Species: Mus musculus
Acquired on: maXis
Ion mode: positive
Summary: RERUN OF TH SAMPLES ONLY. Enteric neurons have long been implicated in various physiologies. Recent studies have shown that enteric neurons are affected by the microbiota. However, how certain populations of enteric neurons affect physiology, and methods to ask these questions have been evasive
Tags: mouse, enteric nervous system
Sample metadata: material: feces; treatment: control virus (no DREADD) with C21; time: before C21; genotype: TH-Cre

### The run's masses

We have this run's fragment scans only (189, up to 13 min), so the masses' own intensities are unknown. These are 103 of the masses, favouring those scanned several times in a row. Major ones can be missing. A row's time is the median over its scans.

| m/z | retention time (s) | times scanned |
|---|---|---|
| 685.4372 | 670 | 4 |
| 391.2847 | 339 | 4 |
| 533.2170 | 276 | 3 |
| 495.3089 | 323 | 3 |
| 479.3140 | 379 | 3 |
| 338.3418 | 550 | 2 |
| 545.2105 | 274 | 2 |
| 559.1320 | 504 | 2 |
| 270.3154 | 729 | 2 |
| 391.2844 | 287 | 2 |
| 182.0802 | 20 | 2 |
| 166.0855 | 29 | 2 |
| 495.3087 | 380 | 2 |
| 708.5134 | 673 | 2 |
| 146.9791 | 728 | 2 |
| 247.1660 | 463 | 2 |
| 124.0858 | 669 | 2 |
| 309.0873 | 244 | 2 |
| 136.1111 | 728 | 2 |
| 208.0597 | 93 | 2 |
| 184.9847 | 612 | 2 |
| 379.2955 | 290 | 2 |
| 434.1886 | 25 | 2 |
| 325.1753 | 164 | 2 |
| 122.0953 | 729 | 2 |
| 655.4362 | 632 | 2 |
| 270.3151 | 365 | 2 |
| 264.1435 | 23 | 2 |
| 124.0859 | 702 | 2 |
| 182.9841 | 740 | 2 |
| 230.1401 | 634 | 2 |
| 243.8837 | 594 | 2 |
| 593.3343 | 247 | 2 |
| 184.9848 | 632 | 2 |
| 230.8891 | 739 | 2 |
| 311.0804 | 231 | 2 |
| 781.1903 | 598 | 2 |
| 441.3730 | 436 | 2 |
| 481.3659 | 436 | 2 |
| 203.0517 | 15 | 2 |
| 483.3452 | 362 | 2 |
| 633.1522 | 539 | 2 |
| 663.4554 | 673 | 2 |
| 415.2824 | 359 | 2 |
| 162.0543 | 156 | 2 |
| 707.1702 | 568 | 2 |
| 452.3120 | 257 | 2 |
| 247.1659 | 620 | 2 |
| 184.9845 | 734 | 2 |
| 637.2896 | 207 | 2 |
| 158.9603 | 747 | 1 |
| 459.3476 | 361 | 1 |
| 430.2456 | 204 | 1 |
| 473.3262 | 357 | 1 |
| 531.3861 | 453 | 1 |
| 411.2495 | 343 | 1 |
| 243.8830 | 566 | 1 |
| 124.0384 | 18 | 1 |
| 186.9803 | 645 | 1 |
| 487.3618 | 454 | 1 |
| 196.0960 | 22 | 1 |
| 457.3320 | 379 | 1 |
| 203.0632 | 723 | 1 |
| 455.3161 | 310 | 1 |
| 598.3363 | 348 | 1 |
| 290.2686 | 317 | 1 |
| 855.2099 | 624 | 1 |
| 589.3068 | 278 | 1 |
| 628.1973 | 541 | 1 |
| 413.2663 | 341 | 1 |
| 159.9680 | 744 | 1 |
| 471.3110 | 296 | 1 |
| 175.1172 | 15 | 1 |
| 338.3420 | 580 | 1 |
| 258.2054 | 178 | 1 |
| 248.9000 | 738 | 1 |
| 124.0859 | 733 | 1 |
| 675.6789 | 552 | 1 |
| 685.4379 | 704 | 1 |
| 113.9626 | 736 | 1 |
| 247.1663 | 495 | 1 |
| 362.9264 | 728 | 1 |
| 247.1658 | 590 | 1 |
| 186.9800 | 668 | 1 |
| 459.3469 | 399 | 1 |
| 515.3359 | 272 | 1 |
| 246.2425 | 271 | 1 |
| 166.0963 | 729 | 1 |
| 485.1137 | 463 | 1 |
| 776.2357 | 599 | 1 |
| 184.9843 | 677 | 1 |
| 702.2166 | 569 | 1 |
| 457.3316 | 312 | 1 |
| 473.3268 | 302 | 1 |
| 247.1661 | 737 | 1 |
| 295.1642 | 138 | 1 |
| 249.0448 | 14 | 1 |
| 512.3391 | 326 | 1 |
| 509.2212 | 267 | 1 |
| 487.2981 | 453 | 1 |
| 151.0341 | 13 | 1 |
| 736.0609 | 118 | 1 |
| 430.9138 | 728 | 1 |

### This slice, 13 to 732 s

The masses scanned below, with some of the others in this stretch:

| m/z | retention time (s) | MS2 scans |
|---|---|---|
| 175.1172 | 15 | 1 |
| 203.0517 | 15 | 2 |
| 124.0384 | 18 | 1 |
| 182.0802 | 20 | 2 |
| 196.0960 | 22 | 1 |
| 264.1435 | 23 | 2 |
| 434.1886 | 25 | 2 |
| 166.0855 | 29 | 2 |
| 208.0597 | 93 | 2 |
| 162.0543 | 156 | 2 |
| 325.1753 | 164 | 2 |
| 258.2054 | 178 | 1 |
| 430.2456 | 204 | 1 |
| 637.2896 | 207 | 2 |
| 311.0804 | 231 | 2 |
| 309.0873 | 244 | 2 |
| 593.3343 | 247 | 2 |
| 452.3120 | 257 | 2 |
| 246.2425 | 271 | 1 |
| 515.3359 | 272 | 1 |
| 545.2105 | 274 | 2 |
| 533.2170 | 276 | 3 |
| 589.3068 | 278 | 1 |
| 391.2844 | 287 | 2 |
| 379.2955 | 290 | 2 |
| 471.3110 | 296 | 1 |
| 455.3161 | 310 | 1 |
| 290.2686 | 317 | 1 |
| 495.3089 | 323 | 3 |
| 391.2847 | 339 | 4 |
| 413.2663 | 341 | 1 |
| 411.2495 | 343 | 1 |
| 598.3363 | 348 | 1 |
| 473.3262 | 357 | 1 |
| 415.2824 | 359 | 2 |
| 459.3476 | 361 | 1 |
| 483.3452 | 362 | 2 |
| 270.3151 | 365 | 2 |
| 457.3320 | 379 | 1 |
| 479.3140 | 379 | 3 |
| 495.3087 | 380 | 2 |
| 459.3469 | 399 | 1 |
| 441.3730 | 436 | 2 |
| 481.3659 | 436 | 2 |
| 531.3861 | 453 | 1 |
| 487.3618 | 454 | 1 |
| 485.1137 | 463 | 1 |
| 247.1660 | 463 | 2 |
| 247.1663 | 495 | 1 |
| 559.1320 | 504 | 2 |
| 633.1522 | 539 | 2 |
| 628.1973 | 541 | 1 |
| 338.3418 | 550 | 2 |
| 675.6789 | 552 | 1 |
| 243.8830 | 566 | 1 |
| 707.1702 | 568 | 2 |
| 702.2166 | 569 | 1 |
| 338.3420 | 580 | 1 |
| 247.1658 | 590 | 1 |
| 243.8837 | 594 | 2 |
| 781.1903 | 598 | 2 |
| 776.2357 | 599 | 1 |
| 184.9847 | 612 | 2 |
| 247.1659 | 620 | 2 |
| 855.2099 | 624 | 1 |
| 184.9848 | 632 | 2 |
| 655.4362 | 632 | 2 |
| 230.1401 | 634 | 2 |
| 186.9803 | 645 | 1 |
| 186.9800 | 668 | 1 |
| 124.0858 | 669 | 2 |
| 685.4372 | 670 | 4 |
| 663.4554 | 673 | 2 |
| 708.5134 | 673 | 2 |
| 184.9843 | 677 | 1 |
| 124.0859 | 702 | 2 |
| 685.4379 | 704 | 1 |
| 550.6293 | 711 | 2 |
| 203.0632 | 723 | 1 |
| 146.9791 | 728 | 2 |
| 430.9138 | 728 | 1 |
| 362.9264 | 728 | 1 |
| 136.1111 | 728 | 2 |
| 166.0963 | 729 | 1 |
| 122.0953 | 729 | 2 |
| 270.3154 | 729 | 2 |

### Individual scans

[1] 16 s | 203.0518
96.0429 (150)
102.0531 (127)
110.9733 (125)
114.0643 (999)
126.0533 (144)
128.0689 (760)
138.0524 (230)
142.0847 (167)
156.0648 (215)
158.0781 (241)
Best ion formula, uncertain: C6H12NaO6+. This spectrum alone may not be enough to confirm it.

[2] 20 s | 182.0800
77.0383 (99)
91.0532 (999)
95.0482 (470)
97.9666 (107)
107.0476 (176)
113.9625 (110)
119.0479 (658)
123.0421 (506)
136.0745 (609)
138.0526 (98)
Likely Tyrosine, NC(Cc1ccc(O)cc1)C(=O)O (C9H11NO3, [M+H]+). (p = 0.88).
Peak assignments: 77.0383 = C6H5+ phenyl; 91.0532 = C7H7+ benzyl/tropylium; 95.0482 = C6H7O+ loss of C3H5NO2; 107.0476 = C7H7O+ hydroxybenzyl; 119.0479 = C8H7O+ loss of CH5NO2; 123.0421 = C7H7O2+ loss of C2H5NO; 136.0745 = C8H10NO+ tyrosine immonium; 138.0526 = C7H8NO2+ loss of C2H4O
Ranked candidates for C9H11NO3 [M+H]+: Tyrosine, NC(Cc1ccc(O)cc1)C(=O)O 0.88; other 0.12

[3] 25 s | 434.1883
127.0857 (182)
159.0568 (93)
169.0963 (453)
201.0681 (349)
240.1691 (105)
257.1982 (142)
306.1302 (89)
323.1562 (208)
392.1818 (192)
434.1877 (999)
Small ions: 127.0857 C6H11N2O+.

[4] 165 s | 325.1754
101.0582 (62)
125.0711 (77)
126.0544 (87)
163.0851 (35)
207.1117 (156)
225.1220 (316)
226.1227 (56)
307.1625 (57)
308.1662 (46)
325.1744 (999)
Likely formula C16H24N2O5 ([M+H]+, ion C16H25N2O5+). A better scan would help confirm this. (p = 0.73).
Peak assignments: 101.0582 = C5H9O2+; 126.0544 = C6H8NO2+ loss of C10H17NO3; 163.0851 = C9H11N2O+ loss of C7H14O4; 207.1117 = C11H15N2O2+ loss of C5H10O3; 225.1220 = C11H17N2O3+ loss of C5H8O2; 307.1625 = C16H23N2O4+ loss of H2O; 325.1744 = C16H25N2O5+ precursor

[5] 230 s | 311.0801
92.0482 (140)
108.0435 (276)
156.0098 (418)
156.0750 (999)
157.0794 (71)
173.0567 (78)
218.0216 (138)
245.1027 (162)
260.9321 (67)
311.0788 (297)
Likely Sulfadimethoxine, COc1cc(NS(=O)(=O)c2ccc(N)cc2)nc(OC)n1 (C12H14N4O4S, [M+H]+). (p = 0.78).
Peak assignments: 92.0482 = C6H6N+; 108.0435 = C6H6NO+; 156.0098 = C6H6NO2S+ loss of C6H9N3O2; 156.0750 = C6H10N3O2+ loss of C6H5NO2S; 218.0216 = C6H8N3O4S+ loss of C6H7N; 311.0788 = C12H15N4O4S+ precursor
Ranked candidates for C12H14N4O4S [M+H]+: Sulfadimethoxine, COc1cc(NS(=O)(=O)c2ccc(N)cc2)nc(OC)n1 0.78; sulphamoprine, COc1cc(OC)nc(NS(=O)(=O)c2ccc(N)cc2)n1 0.09; Sulfadoxine, COc1ncnc(NS(=O)(=O)c2ccc(N)cc2)c1OC 0.05; other 0.08

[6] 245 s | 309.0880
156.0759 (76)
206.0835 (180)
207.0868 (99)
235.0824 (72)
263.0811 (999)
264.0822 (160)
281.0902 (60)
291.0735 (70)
Candidate ion formulas, none certain: C14H14FN2O5+, score 0.53; C12H18N2NaO4S+, score 0.12. If right, neutral C14H13FN2O5, [M+H]+. Assuming C14H14FN2O5+: assigned ions: 291.0735 C14H12FN2O4+, 281.0902 C13H14FN2O4+, 263.0811 C13H12FN2O3+. Mass differences fit CH2O2 to 263.0811.

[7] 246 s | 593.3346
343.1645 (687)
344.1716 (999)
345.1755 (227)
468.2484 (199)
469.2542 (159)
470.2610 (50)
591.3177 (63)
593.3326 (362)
Likely formula C33H44N4O6 ([M+H]+, ion C33H45N4O6+). (p = 0.88).
Peak assignments: 344.1716 = C22H22N3O+; 468.2484 = C31H34NO3+; 469.2542 = C28H37O6+ loss of C5H8N4; 470.2610 = C26H36N3O5+ loss of C7H9NO; 593.3326 = C33H45N4O6+ precursor
Ranked candidates for C33H44N4O6 [M+H]+: CCC1=C(C)C(=O)NC1CC1=NC(=Cc2[nH]c(CC3NC(=O)C(CC)C3C)c(C)c2CCC(=O)O)C(CCC(=O)O)=C1C (in silico) 0.12; CCC=C(C)C(Cc1[nH]c(C=C2N=C(CC3NC(=O)C(C)=C3CC)C(C)=C2CCC(=O)O)c(CCC(=O)O)c1C)NC=O 0.04; other 0.84

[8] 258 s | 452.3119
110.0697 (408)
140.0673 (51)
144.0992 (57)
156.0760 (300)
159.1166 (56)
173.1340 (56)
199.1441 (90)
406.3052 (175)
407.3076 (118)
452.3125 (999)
Small ions: 110.0697 C5H8N3+.

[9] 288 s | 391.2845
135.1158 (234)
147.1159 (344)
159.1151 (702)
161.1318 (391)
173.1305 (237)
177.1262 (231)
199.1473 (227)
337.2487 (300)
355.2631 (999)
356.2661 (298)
Likely formula C24H38O4 ([M+H]+, ion C24H39O4+). (p = 0.81).
Peak assignments: 135.1158 = C10H15+; 147.1159 = C11H15+; 159.1151 = C12H15+; 161.1318 = C12H17+; 173.1305 = C13H17+; 177.1262 = C12H17O+; 337.2487 = C24H33O+ loss of 3 H2O
Ranked candidates: CC(CCC(=O)O)C1CCC2C3CC(=O)C4CC(O)CCC4(C)C3CCC12C as [M+H]+ 0.16; 3beta,7beta-Dihydroxychol-5-en-24-oic Acid, CC(CCC(=O)O)C1CCC2C3C(O)C=C4CC(O)CCC4(C)C3CCC12C as [M+H]+ 0.06; Muricholic acid, CC(CCC(=O)O)C1CCC2C3C(O)C(O)C4CC(O)CCC4(C)C3CCC12C as [M+H-H2O]+ 0.04; 12alpha-hydroxy-3-oxo-5beta-cholan-24-oate, CC(CCC(=O)O)C1CCC2C3CCC4CC(=O)CCC4(C)C3CC(O)C12C as [M+H]+ 0.04; other 0.70

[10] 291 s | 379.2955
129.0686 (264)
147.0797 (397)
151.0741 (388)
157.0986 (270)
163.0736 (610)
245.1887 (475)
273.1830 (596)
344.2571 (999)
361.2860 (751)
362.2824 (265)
Best ion formula, uncertain: C22H39N2O3+.

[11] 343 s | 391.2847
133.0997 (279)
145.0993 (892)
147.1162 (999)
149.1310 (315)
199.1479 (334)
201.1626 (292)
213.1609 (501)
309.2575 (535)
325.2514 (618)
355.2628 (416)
[M+H]+ of C24H38O4; best candidate, uncertain: 12-Ketolithocholic acid, CC(CCC(=O)O)C1CCC2C3CCC4CC(O)CCC4(C)C3CC(=O)C12C. (p = 0.51).
Peak assignments: 133.0997 = C10H13+; 145.0993 = C11H13+; 147.1162 = C11H15+; 149.1310 = C11H17+; 201.1626 = C15H21+ loss of C9H18O4; 213.1609 = C16H21+ loss of C8H18O4
Ranked candidates for C24H38O4 [M+H]+: 12-Ketolithocholic acid, CC(CCC(=O)O)C1CCC2C3CCC4CC(O)CCC4(C)C3CC(=O)C12C 0.51; 7beta-Hydroxy-12-oxo-5beta-cholan-24-oic Acid, CC(CCC(=O)O)C1CCC2C3C(O)CC4CCCCC4(C)C3CC(=O)C12C 0.04; other 0.45

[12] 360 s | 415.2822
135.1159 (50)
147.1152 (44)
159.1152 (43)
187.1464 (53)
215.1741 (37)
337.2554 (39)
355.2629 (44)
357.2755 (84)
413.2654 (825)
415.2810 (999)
Small ions: 159.1152 C12H15+, 147.1152 C11H15+, 135.1159 C10H15+.

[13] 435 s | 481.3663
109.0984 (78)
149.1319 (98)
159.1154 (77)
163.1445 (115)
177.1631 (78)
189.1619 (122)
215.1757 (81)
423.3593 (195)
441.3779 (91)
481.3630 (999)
Likely formula C30H50O3 ([M+Na]+, ion C30H50NaO3+). A better scan would help confirm this. (p = 0.78).
Peak assignments: 149.1319 = C11H17+; 159.1154 = C12H15+; 189.1619 = C14H21+; 423.3593 = C30H47O+; 481.3630 = C30H50NaO3+ precursor

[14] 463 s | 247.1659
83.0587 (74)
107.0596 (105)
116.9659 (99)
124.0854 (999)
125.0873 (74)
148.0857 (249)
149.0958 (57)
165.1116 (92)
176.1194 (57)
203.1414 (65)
Best ion formula, uncertain: C12H19N6+. (p = 0.74).
Peak assignments: 83.0587 = C4H7N2+ loss of C8H12N4; 107.0596 = C6H7N2+ loss of C6H12N4; 124.0854 = C6H10N3+ loss of C6H9N3; 148.0857 = C8H10N3+ loss of C4H9N3; 165.1116 = C8H13N4+ loss of C4H6N2

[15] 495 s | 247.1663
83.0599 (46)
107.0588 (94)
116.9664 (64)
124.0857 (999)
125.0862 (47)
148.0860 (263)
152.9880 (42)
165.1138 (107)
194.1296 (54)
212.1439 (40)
Best ion formula, uncertain: C12H19N6+. (p = 0.74).
Peak assignments: 83.0599 = C4H7N2+ loss of C8H12N4; 107.0588 = C6H7N2+ loss of C6H12N4; 124.0857 = C6H10N3+ loss of C6H9N3; 148.0860 = C8H10N3+ loss of C4H9N3

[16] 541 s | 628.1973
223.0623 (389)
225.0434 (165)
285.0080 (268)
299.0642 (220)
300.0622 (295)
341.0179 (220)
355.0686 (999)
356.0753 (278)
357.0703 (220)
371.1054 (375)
Reads as siloxane background ion. A better scan would help confirm this. (p = 0.93)

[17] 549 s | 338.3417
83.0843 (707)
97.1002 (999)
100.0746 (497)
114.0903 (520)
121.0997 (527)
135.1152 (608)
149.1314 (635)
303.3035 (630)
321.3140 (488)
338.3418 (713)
Candidate ion formulas, none certain: C22H44NO+, score 0.85. If right, neutral C22H43NO, [M+H]+. Assuming C22H44NO+: peaks explained: 149.1314 C11H17+, 135.1152 C10H15+, 121.0997 C9H13+, 114.0903 C6H12NO+, 100.0746 C5H10NO+, 97.1002 C7H13+, 83.0843 C6H11+.

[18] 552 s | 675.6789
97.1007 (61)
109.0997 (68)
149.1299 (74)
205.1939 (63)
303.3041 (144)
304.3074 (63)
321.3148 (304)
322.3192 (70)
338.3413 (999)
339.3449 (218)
Ion formula C44H87N2O2+; adduct and structure open. A better scan would help confirm this.

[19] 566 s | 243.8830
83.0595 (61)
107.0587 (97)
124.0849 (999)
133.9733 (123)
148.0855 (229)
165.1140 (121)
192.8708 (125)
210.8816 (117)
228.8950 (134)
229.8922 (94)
Unassigned.

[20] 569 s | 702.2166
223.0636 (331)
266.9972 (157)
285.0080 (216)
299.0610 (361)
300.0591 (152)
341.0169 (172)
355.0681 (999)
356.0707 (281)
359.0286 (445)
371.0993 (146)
Reads as siloxane background ion. (p = 0.95)

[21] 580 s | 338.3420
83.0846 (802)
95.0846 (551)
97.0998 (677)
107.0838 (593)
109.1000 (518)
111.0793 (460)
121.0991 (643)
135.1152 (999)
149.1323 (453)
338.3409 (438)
Likely formula C22H43NO ([M+H]+, ion C22H44NO+). (p = 0.95). Class: Fatty Acyls.
Peak assignments: 83.0846 = C6H11+; 95.0846 = C7H11+; 97.0998 = C7H13+; 107.0838 = C8H11+; 109.1000 = C8H13+; 111.0793 = C7H11O+; 121.0991 = C9H13+; 135.1152 = C10H15+; 338.3409 = C22H44NO+ precursor

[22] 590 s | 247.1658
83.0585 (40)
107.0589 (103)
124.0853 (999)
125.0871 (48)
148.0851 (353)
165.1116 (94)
Best ion formula, uncertain: C12H19N6+. (p = 0.74).
Peak assignments: 107.0589 = C6H7N2+ loss of C6H12N4; 124.0853 = C6H10N3+ loss of C6H9N3; 148.0851 = C8H10N3+ loss of C4H9N3; 165.1116 = C8H13N4+ loss of C4H6N2

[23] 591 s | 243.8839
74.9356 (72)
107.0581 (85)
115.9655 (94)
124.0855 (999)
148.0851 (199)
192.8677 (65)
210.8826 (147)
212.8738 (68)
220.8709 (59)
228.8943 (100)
No annotation.

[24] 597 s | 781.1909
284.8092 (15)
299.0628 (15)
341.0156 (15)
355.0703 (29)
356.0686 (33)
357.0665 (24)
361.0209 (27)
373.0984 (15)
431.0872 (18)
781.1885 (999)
Reads as siloxane background ion. (p = 0.95)

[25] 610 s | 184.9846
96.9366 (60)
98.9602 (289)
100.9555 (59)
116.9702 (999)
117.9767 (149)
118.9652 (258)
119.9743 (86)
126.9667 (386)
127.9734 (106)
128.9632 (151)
Reads as inorganic or metal-containing ion. (p = 0.80)

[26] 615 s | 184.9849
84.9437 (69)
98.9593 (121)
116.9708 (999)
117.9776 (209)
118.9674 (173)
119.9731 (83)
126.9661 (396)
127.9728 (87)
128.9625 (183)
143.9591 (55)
Reads as inorganic or metal-containing ion. (p = 0.80)

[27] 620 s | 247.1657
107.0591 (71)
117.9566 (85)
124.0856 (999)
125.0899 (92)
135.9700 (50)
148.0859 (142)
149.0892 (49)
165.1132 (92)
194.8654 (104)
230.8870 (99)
Best ion formula, uncertain: C12H19N6+. A better scan would help confirm this. (p = 0.78).
Peak assignments: 107.0591 = C6H7N2+ loss of C6H12N4; 124.0856 = C6H10N3+ loss of C6H9N3; 148.0859 = C8H10N3+ loss of C4H9N3

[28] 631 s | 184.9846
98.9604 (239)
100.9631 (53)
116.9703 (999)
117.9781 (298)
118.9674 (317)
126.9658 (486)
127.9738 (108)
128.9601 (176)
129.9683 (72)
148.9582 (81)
Reads as inorganic or metal-containing ion. (p = 0.80)

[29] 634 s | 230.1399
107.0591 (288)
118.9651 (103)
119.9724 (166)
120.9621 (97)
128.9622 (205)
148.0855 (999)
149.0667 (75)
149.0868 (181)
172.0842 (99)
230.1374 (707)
Best ion formula, uncertain: C12H16N5+. Another ion of the same compound would help confirm this. (p = 0.64).
Peak assignments: 107.0591 = C6H7N2+ loss of C6H9N3; 148.0855 = C8H10N3+ loss of C4H6N2; 230.1374 = C12H16N5+ precursor

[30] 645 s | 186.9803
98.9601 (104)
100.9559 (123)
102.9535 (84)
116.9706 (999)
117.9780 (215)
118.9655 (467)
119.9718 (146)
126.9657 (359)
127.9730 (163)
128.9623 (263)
Reads as inorganic or metal-containing ion. (p = 0.80)

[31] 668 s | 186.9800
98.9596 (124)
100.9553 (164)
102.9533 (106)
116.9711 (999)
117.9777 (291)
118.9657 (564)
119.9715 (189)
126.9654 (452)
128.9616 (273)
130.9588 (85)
Reads as inorganic or metal-containing ion. (p = 0.80)

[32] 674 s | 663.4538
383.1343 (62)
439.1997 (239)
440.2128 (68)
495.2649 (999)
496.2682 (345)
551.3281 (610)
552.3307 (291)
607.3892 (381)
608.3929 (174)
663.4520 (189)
Ion formula C42H64O4P+; adduct and structure open.

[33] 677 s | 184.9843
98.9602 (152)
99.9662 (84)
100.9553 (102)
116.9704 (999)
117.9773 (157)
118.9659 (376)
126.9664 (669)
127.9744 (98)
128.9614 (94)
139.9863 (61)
Reads as inorganic or metal-containing ion. (p = 0.80)

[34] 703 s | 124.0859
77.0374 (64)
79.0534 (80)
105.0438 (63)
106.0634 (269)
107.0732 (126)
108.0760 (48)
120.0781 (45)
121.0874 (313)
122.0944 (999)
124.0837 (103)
Small ions: 79.0534 C6H7+, 77.0374 C6H5+.

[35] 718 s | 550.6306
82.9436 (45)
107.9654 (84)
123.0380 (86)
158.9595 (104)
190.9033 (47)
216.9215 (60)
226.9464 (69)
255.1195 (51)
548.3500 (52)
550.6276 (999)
Reads as inorganic or metal-containing ion. (p = 0.65)

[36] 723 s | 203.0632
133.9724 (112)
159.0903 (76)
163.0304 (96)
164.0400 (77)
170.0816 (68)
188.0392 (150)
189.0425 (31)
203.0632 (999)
Likely formula C11H10N2S ([M+H]+, ion C11H11N2S+). (p = 0.80).
Peak assignments: 159.0903 = C10H11N2+ loss of CS; 163.0304 = C8H7N2S+ loss of C3H4; 170.0816 = C11H10N2+•; 188.0392 = C10H8N2S+•; 203.0632 = C11H11N2S+ precursor
Ranked candidates: 1,6-dimethyl-[1,3]thiazolo[3,2-a]benzimidazole, Cc1ccc2c(c1)nc1scc(C)n12 as [M+H]+ 0.27; 1,4-dimethyl-[1,3]thiazolo[3,2-a]benzimidazol-4-ium, Cc1csc2n1c1ccccc1[n+]2C as [M]+ 0.15; Cc1ccc2nc3scc(C)n3c2c1 as [M+H]+ (in silico) 0.10; other 0.48

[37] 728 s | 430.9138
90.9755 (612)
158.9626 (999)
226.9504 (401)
Reads as salt cluster ion. (p = 0.84)

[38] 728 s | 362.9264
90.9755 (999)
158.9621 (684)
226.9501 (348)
Reads as salt cluster ion. (p = 0.94)

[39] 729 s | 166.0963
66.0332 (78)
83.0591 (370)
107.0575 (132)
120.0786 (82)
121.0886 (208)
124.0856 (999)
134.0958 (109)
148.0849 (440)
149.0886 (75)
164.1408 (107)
Mass differences fit H2O to 148.0849, C2H2O to 124.0856. Small ions: 148.0849 C8H10N3+, 124.0856 C6H10N3+, 83.0591 C4H7N2+, 66.0332 C4H4N+.

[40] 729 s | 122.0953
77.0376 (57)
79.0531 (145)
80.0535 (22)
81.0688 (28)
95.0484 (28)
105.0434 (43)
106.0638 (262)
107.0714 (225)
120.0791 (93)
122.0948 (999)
Likely formula C8H11N ([M+H]+, ion C8H12N+). (p = 0.89).
Peak assignments: 77.0376 = C6H5+ loss of C2H7N; 79.0531 = C6H7+ loss of C2H5N; 81.0688 = C6H9+ loss of C2H3N; 106.0638 = C7H8N+ loss of CH4; 107.0714 = C7H9N+•; 122.0948 = C8H12N+ precursor
Ranked candidates for C8H11N [M+H]+: 2,4,6-Trimethylpyridine, Cc1cc(C)nc(C)c1 0.21; 3,5-Xylidine, Cc1cc(C)cc(N)c1 0.04; 2,3-Xylidine, Cc1cccc(N)c1C 0.03; 2,4-Dimethylaniline, Cc1ccc(N)c(C)c1 0.03; other 0.69

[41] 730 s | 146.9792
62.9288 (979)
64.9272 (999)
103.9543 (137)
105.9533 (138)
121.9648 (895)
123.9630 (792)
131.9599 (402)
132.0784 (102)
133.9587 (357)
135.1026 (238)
Reads as inorganic or metal-containing ion. (p = 0.80)

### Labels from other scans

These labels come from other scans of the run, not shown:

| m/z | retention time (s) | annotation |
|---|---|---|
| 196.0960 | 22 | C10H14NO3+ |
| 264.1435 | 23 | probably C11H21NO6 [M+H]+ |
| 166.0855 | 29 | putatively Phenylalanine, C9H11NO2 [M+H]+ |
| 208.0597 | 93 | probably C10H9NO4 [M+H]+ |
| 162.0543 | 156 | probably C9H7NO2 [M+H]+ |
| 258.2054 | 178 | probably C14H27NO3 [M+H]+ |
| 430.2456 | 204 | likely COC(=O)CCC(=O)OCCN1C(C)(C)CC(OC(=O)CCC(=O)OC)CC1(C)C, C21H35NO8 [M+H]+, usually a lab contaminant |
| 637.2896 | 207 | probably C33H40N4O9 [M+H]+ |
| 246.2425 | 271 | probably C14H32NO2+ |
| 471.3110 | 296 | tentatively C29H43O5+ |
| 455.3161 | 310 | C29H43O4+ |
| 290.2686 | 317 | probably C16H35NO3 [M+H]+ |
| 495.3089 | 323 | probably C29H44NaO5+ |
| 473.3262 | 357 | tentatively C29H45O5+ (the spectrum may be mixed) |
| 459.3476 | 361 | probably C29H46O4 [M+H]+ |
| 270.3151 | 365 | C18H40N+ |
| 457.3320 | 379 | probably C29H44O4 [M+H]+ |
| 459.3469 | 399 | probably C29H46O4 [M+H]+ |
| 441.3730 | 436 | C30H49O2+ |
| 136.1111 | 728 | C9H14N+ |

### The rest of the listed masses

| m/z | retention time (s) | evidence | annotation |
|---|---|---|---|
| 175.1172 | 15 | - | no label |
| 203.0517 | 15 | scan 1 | tentatively C6H12NaO6+ |
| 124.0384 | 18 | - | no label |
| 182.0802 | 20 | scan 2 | likely Tyrosine, C9H11NO3 [M+H]+ |
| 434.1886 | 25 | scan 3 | no label |
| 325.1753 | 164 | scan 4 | probably C16H24N2O5 [M+H]+ |
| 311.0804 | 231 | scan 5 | likely Sulfadimethoxine, C12H14N4O4S [M+H]+, often an added standard |
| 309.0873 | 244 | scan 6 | no label |
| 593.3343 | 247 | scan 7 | probably C33H44N4O6 [M+H]+ |
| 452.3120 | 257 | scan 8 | no label |
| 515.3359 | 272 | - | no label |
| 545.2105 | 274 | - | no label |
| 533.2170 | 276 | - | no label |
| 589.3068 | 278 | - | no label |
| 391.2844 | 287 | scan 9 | probably C24H38O4 [M+H]+ |
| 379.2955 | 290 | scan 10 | tentatively C22H39N2O3+ |
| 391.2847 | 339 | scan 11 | tentatively 12-Ketolithocholic acid, C24H38O4 [M+H]+ |
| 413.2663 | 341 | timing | probably [M+Na]+ of the molecule that gives 391.2847 (tentatively 12-Ketolithocholic acid) |
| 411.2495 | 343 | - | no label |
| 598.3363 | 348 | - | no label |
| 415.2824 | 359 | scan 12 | no label |
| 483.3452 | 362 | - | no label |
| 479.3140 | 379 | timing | probably [M+Na]+ of the molecule that gives 457.3320 (C29H44O4) |
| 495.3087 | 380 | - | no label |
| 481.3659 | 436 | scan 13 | probably C30H50O3 [M+Na]+ |
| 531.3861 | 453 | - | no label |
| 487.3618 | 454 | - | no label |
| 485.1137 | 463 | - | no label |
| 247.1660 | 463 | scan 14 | tentatively C12H19N6+ |
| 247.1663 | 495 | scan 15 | tentatively C12H19N6+ |
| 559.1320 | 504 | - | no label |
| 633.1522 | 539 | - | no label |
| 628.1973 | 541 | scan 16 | probably a siloxane background ion |
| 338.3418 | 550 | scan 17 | no label |
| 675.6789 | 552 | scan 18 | probably C44H87N2O2+ |
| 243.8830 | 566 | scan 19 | no label |
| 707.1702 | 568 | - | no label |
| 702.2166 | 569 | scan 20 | probably a siloxane background ion |
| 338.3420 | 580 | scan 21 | probably C22H43NO [M+H]+ |
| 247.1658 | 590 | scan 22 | tentatively C12H19N6+ |
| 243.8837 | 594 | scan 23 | no label |
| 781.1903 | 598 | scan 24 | probably a siloxane background ion |
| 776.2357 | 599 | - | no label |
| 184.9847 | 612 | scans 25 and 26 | probably an inorganic or metal-containing ion |
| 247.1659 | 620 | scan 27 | tentatively C12H19N6+ |
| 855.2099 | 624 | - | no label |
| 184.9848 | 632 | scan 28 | probably an inorganic or metal-containing ion |
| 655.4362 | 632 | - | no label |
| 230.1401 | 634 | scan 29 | tentatively C12H16N5+ |
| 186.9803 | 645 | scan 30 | probably an inorganic or metal-containing ion |
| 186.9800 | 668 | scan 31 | probably an inorganic or metal-containing ion |
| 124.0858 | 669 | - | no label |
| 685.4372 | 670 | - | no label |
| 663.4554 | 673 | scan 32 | probably C42H64O4P+ |
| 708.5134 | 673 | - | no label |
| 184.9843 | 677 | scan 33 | probably an inorganic or metal-containing ion |
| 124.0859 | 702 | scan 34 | no label |
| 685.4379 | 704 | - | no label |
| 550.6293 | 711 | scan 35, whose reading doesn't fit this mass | no label |
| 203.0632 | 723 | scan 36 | probably C11H10N2S [M+H]+ |
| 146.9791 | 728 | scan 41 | probably an inorganic or metal-containing ion |
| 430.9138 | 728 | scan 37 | probably a salt cluster ion |
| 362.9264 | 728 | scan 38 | probably a salt cluster ion |
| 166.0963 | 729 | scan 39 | no label |
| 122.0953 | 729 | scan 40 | probably C8H11N [M+H]+ |
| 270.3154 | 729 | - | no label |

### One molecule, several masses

- At 339 s, 2 masses probably come from one molecule, tentatively 12-Ketolithocholic acid (C24H38O4): 391.2847 [M+H]+ and 413.2663 [M+Na]+.
- At 379 s, 2 masses probably come from one molecule, C29H44O4: 457.3320 [M+H]+ and 479.3140 [M+Na]+.